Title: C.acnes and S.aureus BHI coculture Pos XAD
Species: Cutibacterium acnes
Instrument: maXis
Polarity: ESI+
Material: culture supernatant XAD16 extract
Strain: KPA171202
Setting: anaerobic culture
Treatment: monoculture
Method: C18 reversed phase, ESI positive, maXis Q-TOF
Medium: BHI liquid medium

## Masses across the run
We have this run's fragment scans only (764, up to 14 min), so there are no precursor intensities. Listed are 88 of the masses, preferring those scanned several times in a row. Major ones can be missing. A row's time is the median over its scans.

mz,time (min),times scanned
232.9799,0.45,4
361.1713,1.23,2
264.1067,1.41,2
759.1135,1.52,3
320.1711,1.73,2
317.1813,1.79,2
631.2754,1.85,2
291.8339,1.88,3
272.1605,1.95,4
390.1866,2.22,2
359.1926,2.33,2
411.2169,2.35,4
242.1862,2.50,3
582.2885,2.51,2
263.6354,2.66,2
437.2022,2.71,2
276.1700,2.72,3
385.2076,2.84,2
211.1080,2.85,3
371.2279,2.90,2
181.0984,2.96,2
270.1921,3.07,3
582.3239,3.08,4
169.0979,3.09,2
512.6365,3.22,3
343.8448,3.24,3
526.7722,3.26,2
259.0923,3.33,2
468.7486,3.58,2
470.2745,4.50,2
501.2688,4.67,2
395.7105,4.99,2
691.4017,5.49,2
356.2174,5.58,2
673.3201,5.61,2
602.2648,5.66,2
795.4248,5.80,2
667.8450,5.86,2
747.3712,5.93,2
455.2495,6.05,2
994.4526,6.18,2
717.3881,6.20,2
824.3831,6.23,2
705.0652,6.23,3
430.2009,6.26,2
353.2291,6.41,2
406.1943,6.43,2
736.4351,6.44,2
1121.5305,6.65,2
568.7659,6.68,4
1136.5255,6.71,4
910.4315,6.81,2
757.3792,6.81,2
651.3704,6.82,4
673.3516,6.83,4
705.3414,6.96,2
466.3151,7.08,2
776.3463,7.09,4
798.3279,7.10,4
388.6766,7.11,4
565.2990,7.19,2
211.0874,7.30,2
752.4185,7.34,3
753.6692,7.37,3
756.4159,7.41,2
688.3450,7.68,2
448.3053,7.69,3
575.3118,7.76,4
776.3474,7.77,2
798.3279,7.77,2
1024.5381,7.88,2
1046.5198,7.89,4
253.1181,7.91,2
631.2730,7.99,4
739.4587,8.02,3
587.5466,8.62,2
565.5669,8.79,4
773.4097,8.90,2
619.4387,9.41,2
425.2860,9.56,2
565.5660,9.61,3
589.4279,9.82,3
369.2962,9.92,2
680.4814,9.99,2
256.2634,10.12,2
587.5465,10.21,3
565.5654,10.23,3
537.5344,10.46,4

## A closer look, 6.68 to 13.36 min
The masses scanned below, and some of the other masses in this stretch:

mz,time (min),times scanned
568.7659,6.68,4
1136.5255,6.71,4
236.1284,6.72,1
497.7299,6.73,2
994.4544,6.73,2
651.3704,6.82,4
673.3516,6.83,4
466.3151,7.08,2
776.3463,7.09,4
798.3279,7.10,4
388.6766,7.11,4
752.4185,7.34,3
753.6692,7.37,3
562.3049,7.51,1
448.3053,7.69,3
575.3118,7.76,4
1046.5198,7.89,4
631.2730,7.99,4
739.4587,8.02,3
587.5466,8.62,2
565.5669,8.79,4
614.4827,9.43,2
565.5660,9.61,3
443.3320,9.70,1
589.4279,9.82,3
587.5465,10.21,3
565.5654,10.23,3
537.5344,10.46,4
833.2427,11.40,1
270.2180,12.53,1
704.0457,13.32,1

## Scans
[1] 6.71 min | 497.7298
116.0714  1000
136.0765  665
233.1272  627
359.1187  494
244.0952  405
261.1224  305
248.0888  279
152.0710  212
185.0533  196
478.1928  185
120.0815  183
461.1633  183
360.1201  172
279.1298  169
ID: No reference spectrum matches. No confident formula. Fragments with one fitting formula: 120.0815 C8H10N+, 116.0714 C5H10NO2+.

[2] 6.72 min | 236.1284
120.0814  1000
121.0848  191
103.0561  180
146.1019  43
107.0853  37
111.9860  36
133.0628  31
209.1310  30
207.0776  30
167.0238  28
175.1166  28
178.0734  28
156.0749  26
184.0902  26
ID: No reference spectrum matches. Candidate ion formulas, none certain: C13H18NO3+ 0.35. Fragments with one fitting formula: 120.0814 C8H10N+.

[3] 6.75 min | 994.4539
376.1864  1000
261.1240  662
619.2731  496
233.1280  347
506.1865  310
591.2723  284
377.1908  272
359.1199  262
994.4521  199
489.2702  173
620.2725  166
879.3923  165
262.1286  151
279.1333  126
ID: Tentative composition C47H64N9O15+. Confidence 0.61.
Assigned peaks: m/z 233.1280 C9H13N8+; m/z 994.4521 C47H64N9O15+ (precursor)

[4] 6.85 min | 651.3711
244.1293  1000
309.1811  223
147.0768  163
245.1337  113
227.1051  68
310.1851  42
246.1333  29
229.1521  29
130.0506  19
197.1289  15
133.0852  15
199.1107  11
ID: Composition C31H51N6O9+; not identified further. Confidence 0.95.
Assigned peaks: m/z 147.0768 C5H11N2O3+

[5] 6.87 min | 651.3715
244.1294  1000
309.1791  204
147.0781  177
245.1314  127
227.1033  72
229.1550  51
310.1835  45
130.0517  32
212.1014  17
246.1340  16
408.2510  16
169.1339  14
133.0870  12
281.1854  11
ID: Composition C31H51N6O9+; not identified further. Confidence 0.95.
Assigned peaks: m/z 147.0781 C5H11N2O3+; m/z 227.1033 C10H15N2O4+; m/z 309.1791 C11H25N4O6+

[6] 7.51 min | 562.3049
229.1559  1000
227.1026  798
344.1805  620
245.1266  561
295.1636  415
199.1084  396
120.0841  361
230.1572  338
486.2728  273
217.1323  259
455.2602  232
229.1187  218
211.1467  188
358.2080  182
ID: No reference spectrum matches. No confident formula.

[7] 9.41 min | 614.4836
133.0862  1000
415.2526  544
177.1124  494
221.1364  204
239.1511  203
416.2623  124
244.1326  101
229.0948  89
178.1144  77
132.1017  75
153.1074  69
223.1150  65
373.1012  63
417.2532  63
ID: Ion C31H68NO10+, likely [M+NH4]+ of C31H64O10; structure open. Confidence 0.75. Class: Organooxygen compounds.
Assigned peaks: m/z 133.0862 C6H13O3+; m/z 177.1124 C8H17O4+; m/z 229.0948 C7H17O8+; m/z 239.1511 C10H23O6+
Structure candidates for C31H64O10 [M+NH4]+, most likely first: CCCCCCCCCCCCCOCCOCCOCCOCCOCCOCCOCCOCCOCCO (21%); CC(C)CCCCCCCCCCOCCOCCOCCOCCOCCOCCOCCOCCOCCO (3%); none of these (76%)

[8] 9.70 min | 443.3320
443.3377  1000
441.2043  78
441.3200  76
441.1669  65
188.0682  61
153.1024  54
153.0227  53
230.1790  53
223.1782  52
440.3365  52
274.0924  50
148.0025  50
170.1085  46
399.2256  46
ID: Tentative composition C23H48NaO6+. This ion alone may not settle the call.

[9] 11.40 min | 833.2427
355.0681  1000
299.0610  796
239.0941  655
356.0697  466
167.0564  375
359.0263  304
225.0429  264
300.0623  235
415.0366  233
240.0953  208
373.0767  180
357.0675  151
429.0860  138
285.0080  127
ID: Reads as siloxane background ion. Confidence 0.95.

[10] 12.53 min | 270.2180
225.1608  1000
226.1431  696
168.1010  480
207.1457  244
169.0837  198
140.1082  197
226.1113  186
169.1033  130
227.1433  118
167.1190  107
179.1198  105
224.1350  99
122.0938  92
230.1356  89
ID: Tentative composition C14H28N3O2+. A better scan would help confirm this.

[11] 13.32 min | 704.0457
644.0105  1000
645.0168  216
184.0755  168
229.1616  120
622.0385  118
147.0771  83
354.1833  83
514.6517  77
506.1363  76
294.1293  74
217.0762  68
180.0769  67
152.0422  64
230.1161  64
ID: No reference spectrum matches. No confident formula. Fragments with one fitting formula: 147.0771 C5H11N2O3+.

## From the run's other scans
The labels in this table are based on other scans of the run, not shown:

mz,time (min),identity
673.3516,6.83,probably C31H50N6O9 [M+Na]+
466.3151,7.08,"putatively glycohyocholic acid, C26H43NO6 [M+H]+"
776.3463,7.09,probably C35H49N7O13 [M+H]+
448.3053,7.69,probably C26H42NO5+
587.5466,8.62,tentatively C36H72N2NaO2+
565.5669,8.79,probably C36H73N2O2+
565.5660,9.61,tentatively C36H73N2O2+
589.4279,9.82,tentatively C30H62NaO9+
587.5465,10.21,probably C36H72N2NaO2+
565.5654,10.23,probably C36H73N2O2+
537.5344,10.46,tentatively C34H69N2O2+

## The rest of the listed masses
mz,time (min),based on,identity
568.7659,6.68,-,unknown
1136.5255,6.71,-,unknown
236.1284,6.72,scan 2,unknown
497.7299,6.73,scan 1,unknown
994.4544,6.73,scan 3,tentatively C47H64N9O15+
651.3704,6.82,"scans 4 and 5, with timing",probably [M+H]+ of the molecule that gives 673.3516 (C31H50N6O9)
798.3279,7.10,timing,probably [M+Na]+ of the molecule that gives 776.3463 (C35H49N7O13)
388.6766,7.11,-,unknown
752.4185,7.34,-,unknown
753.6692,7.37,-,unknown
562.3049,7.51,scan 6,unknown
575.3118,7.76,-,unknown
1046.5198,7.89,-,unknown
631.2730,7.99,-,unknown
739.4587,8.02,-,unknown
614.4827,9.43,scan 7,probably C31H64O10 [M+NH4]+
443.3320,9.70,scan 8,tentatively C23H48NaO6+
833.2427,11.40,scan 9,probably a siloxane background ion
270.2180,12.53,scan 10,tentatively C14H28N3O2+
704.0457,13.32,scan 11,unknown

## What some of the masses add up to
- At 6.83 min, 2 masses probably come from one molecule, C31H50N6O9: 673.3516 [M+Na]+ and 651.3704 [M+H]+.
- At 7.09 min, 2 masses probably come from one molecule, C35H49N7O13: 776.3463 [M+H]+ and 798.3279 [M+Na]+.